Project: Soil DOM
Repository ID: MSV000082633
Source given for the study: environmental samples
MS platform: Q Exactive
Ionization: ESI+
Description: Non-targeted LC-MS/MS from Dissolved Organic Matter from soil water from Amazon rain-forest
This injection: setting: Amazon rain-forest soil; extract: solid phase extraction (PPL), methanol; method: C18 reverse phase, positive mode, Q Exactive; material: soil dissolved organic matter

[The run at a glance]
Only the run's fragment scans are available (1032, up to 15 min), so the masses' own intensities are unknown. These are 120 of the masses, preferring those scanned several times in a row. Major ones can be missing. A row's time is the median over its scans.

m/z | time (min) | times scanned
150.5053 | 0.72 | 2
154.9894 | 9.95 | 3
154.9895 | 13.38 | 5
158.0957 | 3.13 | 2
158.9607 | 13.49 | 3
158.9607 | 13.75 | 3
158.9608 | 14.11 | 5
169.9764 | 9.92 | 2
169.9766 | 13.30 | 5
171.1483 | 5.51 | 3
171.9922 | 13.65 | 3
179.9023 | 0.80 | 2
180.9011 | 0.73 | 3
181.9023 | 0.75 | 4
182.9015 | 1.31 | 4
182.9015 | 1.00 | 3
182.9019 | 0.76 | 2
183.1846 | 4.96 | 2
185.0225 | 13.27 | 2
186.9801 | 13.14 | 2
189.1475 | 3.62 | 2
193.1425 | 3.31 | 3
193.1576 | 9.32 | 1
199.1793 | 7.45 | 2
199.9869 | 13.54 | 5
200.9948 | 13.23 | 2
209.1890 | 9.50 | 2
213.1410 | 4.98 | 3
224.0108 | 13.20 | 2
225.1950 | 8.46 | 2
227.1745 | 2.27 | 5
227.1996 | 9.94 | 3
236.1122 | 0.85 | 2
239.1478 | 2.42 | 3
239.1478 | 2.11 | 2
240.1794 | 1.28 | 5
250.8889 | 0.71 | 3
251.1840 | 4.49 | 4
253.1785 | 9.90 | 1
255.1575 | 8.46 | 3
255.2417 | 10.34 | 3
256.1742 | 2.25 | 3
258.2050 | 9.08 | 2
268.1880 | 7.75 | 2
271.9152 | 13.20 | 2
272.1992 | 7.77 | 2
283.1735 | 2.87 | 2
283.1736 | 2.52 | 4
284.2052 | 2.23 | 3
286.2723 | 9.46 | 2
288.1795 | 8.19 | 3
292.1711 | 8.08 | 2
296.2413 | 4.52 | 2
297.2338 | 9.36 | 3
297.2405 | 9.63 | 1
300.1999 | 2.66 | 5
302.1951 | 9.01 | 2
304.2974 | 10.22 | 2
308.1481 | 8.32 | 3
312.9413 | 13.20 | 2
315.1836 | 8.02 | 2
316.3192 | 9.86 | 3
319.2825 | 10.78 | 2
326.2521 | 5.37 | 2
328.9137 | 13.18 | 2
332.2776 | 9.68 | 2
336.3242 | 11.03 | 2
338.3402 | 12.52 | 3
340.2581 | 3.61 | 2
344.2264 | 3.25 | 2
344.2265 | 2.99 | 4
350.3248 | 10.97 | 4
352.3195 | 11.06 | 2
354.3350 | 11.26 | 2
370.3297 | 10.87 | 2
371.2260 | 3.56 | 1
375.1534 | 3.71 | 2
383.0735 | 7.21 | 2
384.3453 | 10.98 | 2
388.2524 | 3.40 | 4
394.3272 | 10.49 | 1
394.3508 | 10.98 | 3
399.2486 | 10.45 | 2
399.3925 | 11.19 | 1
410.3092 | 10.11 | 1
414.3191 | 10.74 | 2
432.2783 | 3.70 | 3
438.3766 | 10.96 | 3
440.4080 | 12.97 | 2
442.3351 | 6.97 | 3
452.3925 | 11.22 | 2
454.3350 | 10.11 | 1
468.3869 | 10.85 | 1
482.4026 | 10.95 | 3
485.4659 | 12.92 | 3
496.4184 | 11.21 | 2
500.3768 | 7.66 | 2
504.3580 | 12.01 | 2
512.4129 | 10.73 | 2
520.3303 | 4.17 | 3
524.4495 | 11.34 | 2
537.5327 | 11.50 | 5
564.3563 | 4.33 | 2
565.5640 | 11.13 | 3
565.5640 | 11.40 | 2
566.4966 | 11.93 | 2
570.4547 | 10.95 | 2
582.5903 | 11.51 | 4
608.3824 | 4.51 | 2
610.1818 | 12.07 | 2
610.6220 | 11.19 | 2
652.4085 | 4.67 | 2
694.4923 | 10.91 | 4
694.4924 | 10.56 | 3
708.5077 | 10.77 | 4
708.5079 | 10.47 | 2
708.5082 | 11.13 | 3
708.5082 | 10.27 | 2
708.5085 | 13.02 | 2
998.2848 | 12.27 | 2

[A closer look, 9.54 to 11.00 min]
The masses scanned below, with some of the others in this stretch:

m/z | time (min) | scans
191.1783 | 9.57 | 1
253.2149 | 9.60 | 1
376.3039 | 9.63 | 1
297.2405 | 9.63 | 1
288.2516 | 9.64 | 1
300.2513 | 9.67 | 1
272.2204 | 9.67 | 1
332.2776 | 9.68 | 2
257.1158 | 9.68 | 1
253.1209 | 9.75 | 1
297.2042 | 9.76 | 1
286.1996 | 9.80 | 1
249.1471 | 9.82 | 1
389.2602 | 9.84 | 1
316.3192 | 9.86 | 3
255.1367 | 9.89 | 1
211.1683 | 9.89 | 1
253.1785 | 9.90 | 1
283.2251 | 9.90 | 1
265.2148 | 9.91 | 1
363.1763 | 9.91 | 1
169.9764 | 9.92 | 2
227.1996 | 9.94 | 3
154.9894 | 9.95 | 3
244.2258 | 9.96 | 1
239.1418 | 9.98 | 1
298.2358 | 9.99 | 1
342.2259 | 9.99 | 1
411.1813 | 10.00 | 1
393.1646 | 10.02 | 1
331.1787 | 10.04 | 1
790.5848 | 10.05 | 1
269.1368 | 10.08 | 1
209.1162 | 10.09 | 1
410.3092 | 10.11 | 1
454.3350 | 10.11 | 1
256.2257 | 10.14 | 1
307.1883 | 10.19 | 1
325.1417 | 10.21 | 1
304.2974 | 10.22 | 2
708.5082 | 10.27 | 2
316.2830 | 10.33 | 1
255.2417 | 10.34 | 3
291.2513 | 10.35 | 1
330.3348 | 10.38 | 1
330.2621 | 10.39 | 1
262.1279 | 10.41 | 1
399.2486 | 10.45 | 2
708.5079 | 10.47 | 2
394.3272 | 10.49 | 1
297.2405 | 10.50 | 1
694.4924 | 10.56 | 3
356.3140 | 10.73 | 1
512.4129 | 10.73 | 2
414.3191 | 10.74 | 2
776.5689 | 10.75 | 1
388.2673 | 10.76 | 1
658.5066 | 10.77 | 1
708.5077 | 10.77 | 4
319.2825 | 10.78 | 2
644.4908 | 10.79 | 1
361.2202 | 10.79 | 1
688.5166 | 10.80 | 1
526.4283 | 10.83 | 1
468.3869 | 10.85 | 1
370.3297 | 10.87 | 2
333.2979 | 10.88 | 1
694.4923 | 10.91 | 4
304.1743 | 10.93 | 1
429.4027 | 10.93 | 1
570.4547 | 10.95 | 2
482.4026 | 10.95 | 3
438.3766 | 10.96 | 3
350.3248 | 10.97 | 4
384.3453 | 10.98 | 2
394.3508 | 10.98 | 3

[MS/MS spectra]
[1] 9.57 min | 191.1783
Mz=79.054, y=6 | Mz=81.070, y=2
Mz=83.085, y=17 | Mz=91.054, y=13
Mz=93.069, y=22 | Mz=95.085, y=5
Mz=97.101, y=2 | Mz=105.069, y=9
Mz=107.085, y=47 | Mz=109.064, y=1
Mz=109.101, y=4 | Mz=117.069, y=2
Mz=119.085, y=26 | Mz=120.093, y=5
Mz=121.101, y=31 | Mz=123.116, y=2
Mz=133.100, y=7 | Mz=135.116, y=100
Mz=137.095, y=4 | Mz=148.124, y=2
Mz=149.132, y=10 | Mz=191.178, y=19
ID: Ion formula C14H23+; adduct and structure open. May be an in-source fragment. Confidence 1.00.
Annotated peaks:
- 191.178 = C14H23+ (precursor)
- 149.132 = C11H17+ (C3H6 lost)
- 135.116 = C10H15+ (C4H8 lost)
- 133.100 = C10H13+ (C4H10 lost)
- 121.101 = C9H13+ (C5H10 lost)
- 119.085 = C9H11+ (C5H12 lost)
- 109.101 = C8H13+ (C6H10 lost)
- 107.085 = C8H11+ (C6H12 lost)
- 105.069 = C8H9+ (C6H14 lost)
- 95.085 = C7H11+ (C7H12 lost)
- 93.069 = C7H9+ (C7H14 lost)
- 91.054 = C7H7+
- 83.085 = C6H11+
- 79.054 = C6H7+

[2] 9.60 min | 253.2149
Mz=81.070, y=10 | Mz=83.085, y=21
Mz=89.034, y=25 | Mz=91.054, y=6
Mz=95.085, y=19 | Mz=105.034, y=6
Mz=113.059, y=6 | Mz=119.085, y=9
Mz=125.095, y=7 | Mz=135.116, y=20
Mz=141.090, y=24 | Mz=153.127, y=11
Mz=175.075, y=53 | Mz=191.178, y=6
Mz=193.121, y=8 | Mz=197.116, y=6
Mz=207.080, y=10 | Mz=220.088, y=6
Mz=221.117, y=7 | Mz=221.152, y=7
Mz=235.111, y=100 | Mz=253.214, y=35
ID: Ion formula C16H29O2+; adduct and structure open. This scan alone may not settle the call. Much of the strong signal is not assigned to this ion.

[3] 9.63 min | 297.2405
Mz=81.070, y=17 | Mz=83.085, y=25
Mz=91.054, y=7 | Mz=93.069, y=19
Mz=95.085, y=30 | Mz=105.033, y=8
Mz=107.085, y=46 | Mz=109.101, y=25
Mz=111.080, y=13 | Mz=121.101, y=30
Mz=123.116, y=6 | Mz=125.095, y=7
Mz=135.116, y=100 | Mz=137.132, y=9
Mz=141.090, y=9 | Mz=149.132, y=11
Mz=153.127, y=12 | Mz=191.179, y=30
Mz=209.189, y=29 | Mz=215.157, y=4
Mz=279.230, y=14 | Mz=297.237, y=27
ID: Ion formula C18H33O3+; adduct and structure open. Confidence 1.00.
Annotated peaks:
- 279.230 = C18H31O2+ (H2O lost)
- 209.189 = C14H25O+ (C4H8O2 lost)
- 191.179 = C14H23+
- 153.127 = C10H17O+
- 149.132 = C11H17+
- 141.090 = C8H13O2+
- 137.132 = C10H17+
- 135.116 = C10H15+
- 125.095 = C8H13O+
- 123.116 = C9H15+
- 121.101 = C9H13+
- 111.080 = C7H11O+
- 109.101 = C8H13+
- 107.085 = C8H11+
- 105.033 = C7H5O+
- 95.085 = C7H11+
- 93.069 = C7H9+
- 91.054 = C7H7+
- 83.085 = C6H11+
- 81.070 = C6H9+

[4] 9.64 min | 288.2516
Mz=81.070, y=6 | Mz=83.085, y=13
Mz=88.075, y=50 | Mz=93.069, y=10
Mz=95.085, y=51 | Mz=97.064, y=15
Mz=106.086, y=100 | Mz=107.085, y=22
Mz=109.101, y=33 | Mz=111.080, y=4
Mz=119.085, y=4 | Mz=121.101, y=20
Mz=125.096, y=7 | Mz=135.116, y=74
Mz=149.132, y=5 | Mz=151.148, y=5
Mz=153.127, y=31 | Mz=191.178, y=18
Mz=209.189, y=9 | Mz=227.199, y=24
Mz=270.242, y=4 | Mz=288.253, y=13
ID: Ion formula C16H34NO3+; adduct and structure open. Confidence 1.00.
Annotated peaks:
- 288.253 = C16H34NO3+ (precursor)
- 227.199 = C14H27O2+ (C2H7NO lost)
- 209.189 = C14H25O+
- 191.178 = C14H23+
- 153.127 = C10H17O+
- 151.148 = C11H19+
- 149.132 = C11H17+
- 135.116 = C10H15+
- 125.096 = C8H13O+
- 121.101 = C9H13+
- 111.080 = C7H11O+
- 109.101 = C8H13+
- 107.085 = C8H11+
- 106.086 = C4H12NO2+
- 97.064 = C6H9O+
- 95.085 = C7H11+
- 93.069 = C7H9+
- 88.075 = C4H10NO+
- 83.085 = C6H11+
- 81.070 = C6H9+

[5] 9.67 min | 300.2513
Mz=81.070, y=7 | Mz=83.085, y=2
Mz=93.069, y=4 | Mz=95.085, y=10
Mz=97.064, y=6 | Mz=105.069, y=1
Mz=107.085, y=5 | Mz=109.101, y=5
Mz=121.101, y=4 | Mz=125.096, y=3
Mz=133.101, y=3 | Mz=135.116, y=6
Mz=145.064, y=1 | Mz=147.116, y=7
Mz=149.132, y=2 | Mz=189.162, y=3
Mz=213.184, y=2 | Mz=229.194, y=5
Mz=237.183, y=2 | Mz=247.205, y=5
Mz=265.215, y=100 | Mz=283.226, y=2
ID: Ion formula C17H34NO3+; adduct and structure open. Confidence 0.98.
Annotated peaks:
- 265.215 = C17H29O2+ (H2O + NH3 lost)
- 247.205 = C17H27O+ (2 H2O + NH3 lost)
- 229.194 = C17H25+
- 147.116 = C11H15+
- 135.116 = C10H15+
- 121.101 = C9H13+
- 109.101 = C8H13+
- 107.085 = C8H11+
- 97.064 = C6H9O+
- 95.085 = C7H11+
- 81.070 = C6H9+

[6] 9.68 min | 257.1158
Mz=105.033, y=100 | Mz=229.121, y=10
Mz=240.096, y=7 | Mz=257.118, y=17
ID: Ion formula C16H17O3+; adduct and structure open. Confidence 0.99.
Annotated peaks:
- 257.118 = C16H17O3+ (precursor)
- 229.121 = C15H17O2+ (CO lost)
- 105.033 = C7H5O+

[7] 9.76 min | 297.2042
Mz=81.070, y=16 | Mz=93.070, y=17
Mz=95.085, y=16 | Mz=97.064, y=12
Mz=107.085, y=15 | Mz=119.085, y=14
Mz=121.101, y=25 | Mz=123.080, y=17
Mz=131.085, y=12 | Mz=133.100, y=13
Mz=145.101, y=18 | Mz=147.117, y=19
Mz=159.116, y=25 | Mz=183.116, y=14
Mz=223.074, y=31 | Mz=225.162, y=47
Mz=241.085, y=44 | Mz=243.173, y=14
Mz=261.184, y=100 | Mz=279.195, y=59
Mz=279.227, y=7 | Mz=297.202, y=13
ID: Ion formula C17H29O4+; adduct and structure open. Confidence 1.00.
Annotated peaks:
- 297.202 = C17H29O4+ (precursor)
- 279.195 = C17H27O3+ (H2O lost)
- 261.184 = C17H25O2+ (2 H2O lost)
- 243.173 = C17H23O+ (3 H2O lost)
- 225.162 = C17H21+
- 183.116 = C14H15+
- 159.116 = C12H15+
- 147.117 = C11H15+
- 145.101 = C11H13+
- 133.100 = C10H13+
- 131.085 = C10H11+
- 123.080 = C8H11O+
- 121.101 = C9H13+
- 119.085 = C9H11+
- 107.085 = C8H11+
- 97.064 = C6H9O+
- 95.085 = C7H11+
- 93.070 = C7H9+
- 81.070 = C6H9+

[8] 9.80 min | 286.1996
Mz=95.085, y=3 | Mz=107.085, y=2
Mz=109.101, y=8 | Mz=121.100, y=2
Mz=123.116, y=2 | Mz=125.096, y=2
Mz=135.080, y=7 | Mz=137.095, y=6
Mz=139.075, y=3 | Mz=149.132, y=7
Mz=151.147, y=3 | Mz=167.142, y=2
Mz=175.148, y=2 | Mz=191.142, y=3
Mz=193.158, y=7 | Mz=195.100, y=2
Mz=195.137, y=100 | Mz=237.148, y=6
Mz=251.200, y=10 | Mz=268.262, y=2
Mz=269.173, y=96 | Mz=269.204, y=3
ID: Ion formula C15H28NO4+; adduct and structure open. Confidence 1.00.
Annotated peaks:
- 269.173 = C15H25O4+ (NH3 lost)
- 237.148 = C14H21O3+
- 195.137 = C12H19O2+ (C3H9NO2 lost)
- 193.158 = C13H21O+ (C2H7NO3 lost)
- 149.132 = C11H17+
- 137.095 = C9H13O+
- 135.080 = C9H11O+
- 109.101 = C8H13+

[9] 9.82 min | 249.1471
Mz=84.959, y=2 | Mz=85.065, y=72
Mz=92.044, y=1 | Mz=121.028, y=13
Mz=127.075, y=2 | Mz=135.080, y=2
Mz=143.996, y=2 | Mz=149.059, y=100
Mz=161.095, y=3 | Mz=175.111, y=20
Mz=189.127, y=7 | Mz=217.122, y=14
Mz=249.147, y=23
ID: Ion formula C15H21O3+; adduct and structure open. Confidence 1.00.
Annotated peaks:
- 249.147 = C15H21O3+ (precursor)
- 217.122 = C14H17O2+ (CH4O lost)
- 189.127 = C13H17O+ (C2H4O2 lost)
- 175.111 = C12H15O+ (C3H6O2 lost)
- 149.059 = C9H9O2+
- 121.028 = C7H5O2+
- 85.065 = C5H9O+

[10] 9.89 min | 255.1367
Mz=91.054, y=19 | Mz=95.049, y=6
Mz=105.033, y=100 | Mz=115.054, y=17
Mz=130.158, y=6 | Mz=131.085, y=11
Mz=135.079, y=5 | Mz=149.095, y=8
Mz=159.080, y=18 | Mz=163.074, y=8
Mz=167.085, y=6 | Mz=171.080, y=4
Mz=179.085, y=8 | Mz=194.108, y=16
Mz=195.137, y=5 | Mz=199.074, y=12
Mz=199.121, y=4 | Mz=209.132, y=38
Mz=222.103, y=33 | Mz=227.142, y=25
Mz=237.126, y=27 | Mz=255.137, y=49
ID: Ion formula C17H19O2+; adduct and structure open. Confidence 1.00.
Annotated peaks:
- 255.137 = C17H19O2+ (precursor)
- 237.126 = C17H17O+ (H2O lost)
- 227.142 = C16H19O+ (CO lost)
- 222.103 = C16H14O+•
- 209.132 = C16H17+ (CH2O2 lost)
- 199.074 = C13H11O2+ (C4H8 lost)
- 194.108 = C15H14+•
- 179.085 = C14H11+ (C3H8O2 lost)
- 171.080 = C12H11O+ (C5H8O lost)
- 167.085 = C13H11+ (C4H8O2 lost)
- 163.074 = C10H11O2+ (C7H8 lost)
- 159.080 = C11H11O+ (C6H8O lost)
- 149.095 = C10H13O+
- 135.079 = C9H11O+
- 131.085 = C10H11+
- 115.054 = C9H7+
- 105.033 = C7H5O+
- 95.049 = C6H7O+
- 91.054 = C7H7+

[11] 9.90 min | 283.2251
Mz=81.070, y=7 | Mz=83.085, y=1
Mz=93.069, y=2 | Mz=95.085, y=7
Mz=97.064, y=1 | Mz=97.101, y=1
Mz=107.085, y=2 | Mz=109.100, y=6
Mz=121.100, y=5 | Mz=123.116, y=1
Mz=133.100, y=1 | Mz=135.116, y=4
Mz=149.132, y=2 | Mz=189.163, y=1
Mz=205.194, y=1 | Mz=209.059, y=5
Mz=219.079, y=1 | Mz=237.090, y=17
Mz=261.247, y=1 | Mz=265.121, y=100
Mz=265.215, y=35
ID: Ion formula C17H31O3+; adduct and structure open. Much of the strong signal is not assigned to this ion.

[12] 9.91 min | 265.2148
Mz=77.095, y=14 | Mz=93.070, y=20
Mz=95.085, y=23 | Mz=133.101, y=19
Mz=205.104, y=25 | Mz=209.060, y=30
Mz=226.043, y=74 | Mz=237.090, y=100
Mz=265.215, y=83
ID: Tentative composition C17H29O2+. Another ion of the same compound would help confirm this.

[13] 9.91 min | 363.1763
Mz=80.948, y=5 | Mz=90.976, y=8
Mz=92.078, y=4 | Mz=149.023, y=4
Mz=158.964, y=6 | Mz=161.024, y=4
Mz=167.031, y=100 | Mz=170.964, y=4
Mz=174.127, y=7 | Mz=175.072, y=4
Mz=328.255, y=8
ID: C18H28NaO6+; most likely C18H28O6 as [M+Na]+. No structure assigned. Confidence 0.71.
Annotated peaks:
- 167.031 = C6H8NaO4+

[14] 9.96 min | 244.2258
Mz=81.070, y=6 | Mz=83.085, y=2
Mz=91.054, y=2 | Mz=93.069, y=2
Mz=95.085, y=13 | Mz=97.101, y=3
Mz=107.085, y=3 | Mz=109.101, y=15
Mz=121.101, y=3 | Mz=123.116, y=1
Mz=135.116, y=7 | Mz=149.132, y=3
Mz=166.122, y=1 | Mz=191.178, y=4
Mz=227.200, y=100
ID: C14H30NO2+; most likely C14H26O2 as [M+NH4]+. No structure assigned. Confidence 0.91.
Annotated peaks:
- 227.200 = C14H27O2+ (NH3 lost)
- 109.101 = C8H13+
- 95.085 = C7H11+
- 81.070 = C6H9+

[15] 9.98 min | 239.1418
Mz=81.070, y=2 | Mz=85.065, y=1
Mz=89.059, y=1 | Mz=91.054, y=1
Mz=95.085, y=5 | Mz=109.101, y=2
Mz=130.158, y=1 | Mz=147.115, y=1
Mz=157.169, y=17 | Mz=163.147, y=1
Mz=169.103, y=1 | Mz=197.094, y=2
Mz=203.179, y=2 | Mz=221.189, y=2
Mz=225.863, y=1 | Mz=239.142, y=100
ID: Tentative composition C17H19O+.

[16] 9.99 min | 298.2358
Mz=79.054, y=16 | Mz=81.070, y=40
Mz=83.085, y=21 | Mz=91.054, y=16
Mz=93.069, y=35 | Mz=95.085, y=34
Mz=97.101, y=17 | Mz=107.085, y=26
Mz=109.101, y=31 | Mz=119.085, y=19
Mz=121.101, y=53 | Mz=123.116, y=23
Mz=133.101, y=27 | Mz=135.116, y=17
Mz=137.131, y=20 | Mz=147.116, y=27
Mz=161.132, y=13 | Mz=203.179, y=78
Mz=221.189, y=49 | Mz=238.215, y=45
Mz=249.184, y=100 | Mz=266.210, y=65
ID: Ion formula C17H32NO3+; adduct and structure open. Confidence 0.97.
Annotated peaks:
- 266.210 = C16H28NO2+ (CH4O lost)
- 249.184 = C16H25O2+
- 238.215 = C15H28NO+ (C2H4O2 lost)
- 221.189 = C15H25O+ (C2H7NO2 lost)
- 203.179 = C15H23+
- 161.132 = C12H17+
- 147.116 = C11H15+
- 137.131 = C10H17+
- 135.116 = C10H15+
- 133.101 = C10H13+
- 123.116 = C9H15+
- 121.101 = C9H13+
- 119.085 = C9H11+
- 109.101 = C8H13+
- 107.085 = C8H11+
- 97.101 = C7H13+
- 95.085 = C7H11+
- 93.069 = C7H9+
- 91.054 = C7H7+
- 83.085 = C6H11+
- 81.070 = C6H9+
- 79.054 = C6H7+

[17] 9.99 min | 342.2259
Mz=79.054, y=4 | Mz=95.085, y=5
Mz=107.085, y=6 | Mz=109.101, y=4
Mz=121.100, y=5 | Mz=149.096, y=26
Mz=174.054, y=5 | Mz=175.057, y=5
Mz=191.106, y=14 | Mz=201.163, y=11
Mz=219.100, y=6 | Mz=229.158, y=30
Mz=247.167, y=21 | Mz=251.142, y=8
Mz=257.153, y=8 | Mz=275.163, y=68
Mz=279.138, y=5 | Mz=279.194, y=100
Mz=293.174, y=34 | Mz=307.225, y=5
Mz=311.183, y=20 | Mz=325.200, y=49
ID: C18H32NO5+; most likely C18H28O5 as [M+NH4]+. No structure assigned. Confidence 0.97.
Annotated peaks:
- 325.200 = C18H29O5+ (NH3 lost)
- 311.183 = C17H27O5+ (CH5N lost)
- 293.174 = C17H25O4+
- 279.194 = C17H27O3+ (CH5NO2 lost)
- 275.163 = C17H23O3+
- 257.153 = C17H21O2+
- 229.158 = C16H21O+
- 201.163 = C15H21+
- 174.054 = C10H8NO2+
- 149.096 = C10H13O+
- 121.100 = C9H13+
- 109.101 = C8H13+
- 107.085 = C8H11+
- 95.085 = C7H11+
- 79.054 = C6H7+

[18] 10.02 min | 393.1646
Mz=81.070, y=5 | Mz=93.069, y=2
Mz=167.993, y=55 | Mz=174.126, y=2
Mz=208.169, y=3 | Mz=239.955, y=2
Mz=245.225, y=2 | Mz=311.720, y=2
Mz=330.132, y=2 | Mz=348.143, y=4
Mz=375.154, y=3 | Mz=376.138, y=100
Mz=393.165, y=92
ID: C20H29N2O2S2+; most likely C20H28N2O2S2 as [M+H]+. No structure assigned. Confidence 0.98.
Annotated peaks:
- 393.165 = C20H29N2O2S2+ (precursor)
- 376.138 = C20H26NO2S2+ (NH3 lost)
- 348.143 = C19H26NOS2+ (CH3NO lost)
- 167.993 = C7H6NS2+
- 81.070 = C6H9+

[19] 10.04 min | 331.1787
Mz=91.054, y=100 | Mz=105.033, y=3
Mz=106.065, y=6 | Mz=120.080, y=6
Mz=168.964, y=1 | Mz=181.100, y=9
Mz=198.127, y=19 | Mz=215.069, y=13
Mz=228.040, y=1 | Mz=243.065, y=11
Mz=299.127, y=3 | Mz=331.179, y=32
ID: Tentative composition C22H23N2O+. Confidence 0.51.
Annotated peaks:
- 331.179 = C22H23N2O+ (precursor)
- 198.127 = C14H16N+
- 181.100 = C14H13+
- 120.080 = C8H10N+
- 106.065 = C7H8N+
- 91.054 = C7H7+

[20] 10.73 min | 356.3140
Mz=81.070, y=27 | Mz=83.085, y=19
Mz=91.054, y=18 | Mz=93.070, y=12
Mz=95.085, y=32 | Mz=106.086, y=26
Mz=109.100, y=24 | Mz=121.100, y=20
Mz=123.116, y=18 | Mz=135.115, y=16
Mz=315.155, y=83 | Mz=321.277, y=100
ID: Ion formula C21H42NO3+; adduct and structure open. Confidence 1.00.
Annotated peaks:
- 321.277 = C21H37O2+ (H2O + NH3 lost)
- 135.115 = C10H15+
- 123.116 = C9H15+
- 121.100 = C9H13+
- 109.100 = C8H13+
- 95.085 = C7H11+
- 93.070 = C7H9+
- 91.054 = C7H7+
- 83.085 = C6H11+
- 81.070 = C6H9+

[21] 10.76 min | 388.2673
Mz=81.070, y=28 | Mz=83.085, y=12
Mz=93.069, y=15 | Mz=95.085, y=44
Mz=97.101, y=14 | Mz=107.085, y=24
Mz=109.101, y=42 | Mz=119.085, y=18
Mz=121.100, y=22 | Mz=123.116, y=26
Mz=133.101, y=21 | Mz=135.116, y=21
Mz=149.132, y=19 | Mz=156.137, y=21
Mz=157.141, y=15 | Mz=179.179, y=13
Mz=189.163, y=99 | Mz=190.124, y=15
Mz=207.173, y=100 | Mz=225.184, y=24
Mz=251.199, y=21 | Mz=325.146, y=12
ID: Ion formula C20H38NO6+; adduct and structure open. Confidence 1.00.
Annotated peaks:
- 251.199 = C16H27O2+
- 225.184 = C14H25O2+
- 207.173 = C14H23O+
- 189.163 = C14H21+
- 179.179 = C13H23+
- 156.137 = C9H18NO+
- 149.132 = C11H17+
- 135.116 = C10H15+
- 133.101 = C10H13+
- 123.116 = C9H15+
- 121.100 = C9H13+
- 119.085 = C9H11+
- 109.101 = C8H13+
- 107.085 = C8H11+
- 97.101 = C7H13+
- 95.085 = C7H11+
- 93.069 = C7H9+
- 83.085 = C6H11+
- 81.070 = C6H9+

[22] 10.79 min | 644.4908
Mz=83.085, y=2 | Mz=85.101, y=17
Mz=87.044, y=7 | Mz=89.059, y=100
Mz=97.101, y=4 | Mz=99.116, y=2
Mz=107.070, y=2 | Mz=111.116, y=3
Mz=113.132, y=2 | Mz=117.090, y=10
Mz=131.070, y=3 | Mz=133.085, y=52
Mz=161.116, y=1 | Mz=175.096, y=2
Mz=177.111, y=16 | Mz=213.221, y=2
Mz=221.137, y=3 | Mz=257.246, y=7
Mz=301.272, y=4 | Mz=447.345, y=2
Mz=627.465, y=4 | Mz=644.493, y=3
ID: Level 3: related to the [M+NH4]+ ion of Polidocanol, CCCCCCCCCCCCOCCOCCOCCOCCOCCOCCOCCOCCOCCO, with +C2H4O (+44.0262 Da). 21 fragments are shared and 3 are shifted. Likely C32H66O11, observed as [M+NH4]+. Treat the relationship as a lead only.
Annotated peaks:
- 644.493 = C32H70NO11+ (precursor)
- 627.465 = C32H67O11+ (NH3 lost)
- 301.272 = C18H37O3+
- 257.246 = C16H33O2+
- 221.137 = C10H21O5+
- 213.221 = C14H29O+
- 177.111 = C8H17O4+
- 175.096 = C8H15O4+
- 161.116 = C8H17O3+
- 133.085 = C6H13O3+
- 131.070 = C6H11O3+
- 117.090 = C6H13O2+
- 113.132 = C8H17+
- 111.116 = C8H15+
- 107.070 = C4H11O3+
- 99.116 = C7H15+
- 97.101 = C7H13+
- 89.059 = C4H9O2+
- 87.044 = C4H7O2+
- 85.101 = C6H13+
- 83.085 = C6H11+

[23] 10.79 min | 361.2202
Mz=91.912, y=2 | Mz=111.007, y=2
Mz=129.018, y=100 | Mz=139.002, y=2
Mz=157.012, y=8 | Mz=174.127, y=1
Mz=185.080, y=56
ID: Level 2: Tributyl citrate | C18H32O7 | [M+H]+ | CCCCOC(=O)CC(O)(CC(=O)OCCCC)C(=O)OCCCC A positional isomer or stereoisomer could give the same spectrum.
Annotated peaks:
- 185.080 = C9H13O4+
- 157.012 = C6H5O5+
- 129.018 = C5H5O4+
- 111.007 = C5H3O3+

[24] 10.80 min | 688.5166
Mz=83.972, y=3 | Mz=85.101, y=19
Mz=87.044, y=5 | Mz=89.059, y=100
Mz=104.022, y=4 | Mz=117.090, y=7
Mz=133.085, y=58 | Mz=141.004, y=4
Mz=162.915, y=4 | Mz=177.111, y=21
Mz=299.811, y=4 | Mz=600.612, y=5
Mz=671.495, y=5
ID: C34H74NO12+; most likely C34H70O12 as [M+NH4]+. No structure assigned. Confidence 0.97. Class: Organooxygen compounds.
Possible structures for C34H70O12 [M+NH4]+ (probability):
- 0.46 CCCCCCCCCCCCOCCOCCOCCOCCOCCOCCOCCOCCOCCOCCOCCO
- 0.06 CCCCCCCCCCOCC(C)OCC(C)OCCOCCOCCOCCOCCOCCOCCOCCOCCO (in silico)
- 0.48 not listed
Annotated peaks:
- 177.111 = C8H17O4+
- 133.085 = C6H13O3+
- 117.090 = C6H13O2+
- 89.059 = C4H9O2+
- 87.044 = C4H7O2+
- 85.101 = C6H13+

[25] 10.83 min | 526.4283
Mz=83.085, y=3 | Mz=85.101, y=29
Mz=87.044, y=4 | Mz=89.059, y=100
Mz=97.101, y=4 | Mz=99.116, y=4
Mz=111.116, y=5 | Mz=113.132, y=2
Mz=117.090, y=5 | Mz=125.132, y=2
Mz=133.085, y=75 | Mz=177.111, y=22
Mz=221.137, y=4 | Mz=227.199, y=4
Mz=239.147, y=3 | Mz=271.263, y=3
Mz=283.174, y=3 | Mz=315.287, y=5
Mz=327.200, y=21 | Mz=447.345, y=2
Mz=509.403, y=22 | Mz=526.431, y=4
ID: C27H60NO8+; most likely C27H56O8 as [M+NH4]+. No structure assigned. Confidence 0.96.
Possible structures for C27H56O8 [M+NH4]+ (probability):
- 0.19 CCCCCCCCCCCCCOCCOCCOCCOCCOCCOCCOCCO
- 0.10 CCCCCCCCCCCC(C)OCCOCCOCCOCCOCCOCCOCCO (in silico)
- 0.71 not listed
Annotated peaks:
- 526.431 = C27H60NO8+ (precursor)
- 509.403 = C27H57O8+ (NH3 lost)
- 327.200 = C14H31O8+
- 227.199 = C14H27O2+
- 117.090 = C6H13O2+
- 111.116 = C8H15+
- 85.101 = C6H13+

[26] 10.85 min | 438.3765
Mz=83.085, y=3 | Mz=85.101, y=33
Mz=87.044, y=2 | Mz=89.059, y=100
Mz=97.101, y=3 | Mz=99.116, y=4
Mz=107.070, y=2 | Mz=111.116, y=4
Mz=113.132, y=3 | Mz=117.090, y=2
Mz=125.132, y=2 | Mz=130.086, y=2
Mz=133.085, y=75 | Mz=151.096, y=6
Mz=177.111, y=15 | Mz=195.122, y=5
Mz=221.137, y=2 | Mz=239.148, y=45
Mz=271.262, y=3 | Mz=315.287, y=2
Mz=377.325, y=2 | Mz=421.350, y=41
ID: C23H52NO6+; most likely C23H48O6 as [M+NH4]+. No structure assigned. Confidence 0.99. Class: Organooxygen compounds.
Annotated peaks:
- 421.350 = C23H49O6+ (NH3 lost)
- 239.148 = C10H23O6+
- 195.122 = C8H19O5+
- 151.096 = C6H15O4+
- 85.101 = C6H13+

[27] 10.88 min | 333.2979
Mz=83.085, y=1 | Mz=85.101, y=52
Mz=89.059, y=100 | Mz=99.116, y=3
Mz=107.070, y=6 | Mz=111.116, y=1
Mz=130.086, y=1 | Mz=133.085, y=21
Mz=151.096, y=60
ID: Ion formula C19H41O4+; adduct and structure open. Confidence 1.00.
Annotated peaks:
- 151.096 = C6H15O4+
- 107.070 = C4H11O3+
- 85.101 = C6H13+

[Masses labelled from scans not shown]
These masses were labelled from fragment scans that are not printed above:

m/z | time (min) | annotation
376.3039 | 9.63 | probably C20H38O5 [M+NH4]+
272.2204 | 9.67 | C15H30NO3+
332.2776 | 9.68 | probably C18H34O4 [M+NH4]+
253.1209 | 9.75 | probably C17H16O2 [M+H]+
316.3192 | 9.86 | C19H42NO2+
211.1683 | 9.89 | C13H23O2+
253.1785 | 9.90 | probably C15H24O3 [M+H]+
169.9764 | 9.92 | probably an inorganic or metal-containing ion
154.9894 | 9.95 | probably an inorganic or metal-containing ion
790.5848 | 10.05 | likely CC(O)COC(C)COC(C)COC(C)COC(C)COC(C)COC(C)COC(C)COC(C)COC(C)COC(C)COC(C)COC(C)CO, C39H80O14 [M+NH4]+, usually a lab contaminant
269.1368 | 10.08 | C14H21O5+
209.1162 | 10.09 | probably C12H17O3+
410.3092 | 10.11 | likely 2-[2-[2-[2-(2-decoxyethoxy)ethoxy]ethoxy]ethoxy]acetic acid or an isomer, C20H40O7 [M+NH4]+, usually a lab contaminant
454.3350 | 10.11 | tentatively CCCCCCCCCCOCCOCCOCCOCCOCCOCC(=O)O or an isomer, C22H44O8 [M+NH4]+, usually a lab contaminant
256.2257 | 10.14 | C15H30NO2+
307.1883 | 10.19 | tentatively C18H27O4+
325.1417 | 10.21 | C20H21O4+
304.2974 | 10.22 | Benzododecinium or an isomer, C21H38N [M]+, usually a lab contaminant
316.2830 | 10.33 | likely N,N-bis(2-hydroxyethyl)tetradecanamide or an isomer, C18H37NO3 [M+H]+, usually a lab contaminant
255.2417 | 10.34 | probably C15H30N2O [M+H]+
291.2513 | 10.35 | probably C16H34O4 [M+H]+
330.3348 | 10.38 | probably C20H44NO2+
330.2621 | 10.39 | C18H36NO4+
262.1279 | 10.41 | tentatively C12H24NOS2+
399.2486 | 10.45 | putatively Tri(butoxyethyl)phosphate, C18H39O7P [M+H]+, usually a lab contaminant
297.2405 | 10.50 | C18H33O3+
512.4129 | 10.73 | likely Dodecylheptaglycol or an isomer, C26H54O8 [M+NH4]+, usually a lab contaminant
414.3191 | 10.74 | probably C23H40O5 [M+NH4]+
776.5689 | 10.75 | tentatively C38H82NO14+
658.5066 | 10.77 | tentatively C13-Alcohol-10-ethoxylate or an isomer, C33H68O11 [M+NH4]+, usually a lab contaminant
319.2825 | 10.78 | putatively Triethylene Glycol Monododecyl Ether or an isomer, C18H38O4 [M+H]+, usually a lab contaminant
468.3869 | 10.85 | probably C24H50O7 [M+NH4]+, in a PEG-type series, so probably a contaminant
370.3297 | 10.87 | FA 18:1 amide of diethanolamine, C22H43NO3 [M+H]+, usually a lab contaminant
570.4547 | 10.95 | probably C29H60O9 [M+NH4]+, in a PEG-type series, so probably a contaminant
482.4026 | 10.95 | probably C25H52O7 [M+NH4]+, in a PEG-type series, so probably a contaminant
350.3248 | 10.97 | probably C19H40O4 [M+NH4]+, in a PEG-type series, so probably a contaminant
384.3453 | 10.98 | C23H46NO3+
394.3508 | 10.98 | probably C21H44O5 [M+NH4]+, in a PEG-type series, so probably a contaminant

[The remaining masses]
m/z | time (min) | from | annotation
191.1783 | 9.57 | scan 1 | C14H23+
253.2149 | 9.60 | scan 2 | probably C16H29O2+ (the spectrum may be mixed)
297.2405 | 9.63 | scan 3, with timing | probably [M+H-H2O]+ of the molecule that gives 332.2776 (C18H34O4)
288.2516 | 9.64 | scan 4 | C16H34NO3+
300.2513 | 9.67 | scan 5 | C17H34NO3+
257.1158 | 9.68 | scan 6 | C16H17O3+
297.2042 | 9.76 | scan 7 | C17H29O4+
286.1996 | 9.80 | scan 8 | C15H28NO4+
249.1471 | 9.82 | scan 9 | C15H21O3+
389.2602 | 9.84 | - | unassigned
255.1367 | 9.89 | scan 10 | C17H19O2+
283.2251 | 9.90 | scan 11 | probably C17H31O3+ (the spectrum may be mixed)
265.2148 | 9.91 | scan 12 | tentatively C17H29O2+
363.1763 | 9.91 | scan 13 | probably C18H28O6 [M+Na]+
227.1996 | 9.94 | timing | probably [M+H]+ of the molecule that gives 244.2258 (C14H26O2)
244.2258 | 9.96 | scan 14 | probably C14H26O2 [M+NH4]+
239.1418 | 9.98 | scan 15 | tentatively C17H19O+
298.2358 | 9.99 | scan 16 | C17H32NO3+
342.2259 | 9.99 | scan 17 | probably C18H28O5 [M+NH4]+
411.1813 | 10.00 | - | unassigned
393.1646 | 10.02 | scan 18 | probably C20H28N2O2S2 [M+H]+
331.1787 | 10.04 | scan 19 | tentatively C22H23N2O+
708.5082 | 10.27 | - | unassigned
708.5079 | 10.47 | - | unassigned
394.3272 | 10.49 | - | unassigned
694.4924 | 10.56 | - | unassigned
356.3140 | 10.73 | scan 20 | C21H42NO3+
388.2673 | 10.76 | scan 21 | C20H38NO6+
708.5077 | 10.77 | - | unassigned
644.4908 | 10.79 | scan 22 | probably C32H66O11 [M+NH4]+, in a PEG-type series, so probably a contaminant
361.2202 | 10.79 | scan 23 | putatively Tributyl citrate, C18H32O7 [M+H]+, usually a lab contaminant
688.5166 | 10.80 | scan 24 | probably C34H70O12 [M+NH4]+, in a PEG-type series, so probably a contaminant
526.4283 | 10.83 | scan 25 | probably C27H56O8 [M+NH4]+, in a PEG-type series, so probably a contaminant
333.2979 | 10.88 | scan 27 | C19H41O4+
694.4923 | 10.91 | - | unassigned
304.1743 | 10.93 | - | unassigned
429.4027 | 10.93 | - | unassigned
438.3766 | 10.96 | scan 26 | probably C23H48O6 [M+NH4]+, in a PEG-type series, so probably a contaminant

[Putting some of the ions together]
- At 9.68 min, 2 masses probably come from one molecule, C18H34O4: 332.2776 [M+NH4]+ and 297.2405 [M+H-H2O]+.
- At 9.96 min, 2 masses probably come from one molecule, C14H26O2: 244.2258 [M+NH4]+ and 227.1996 [M+H]+.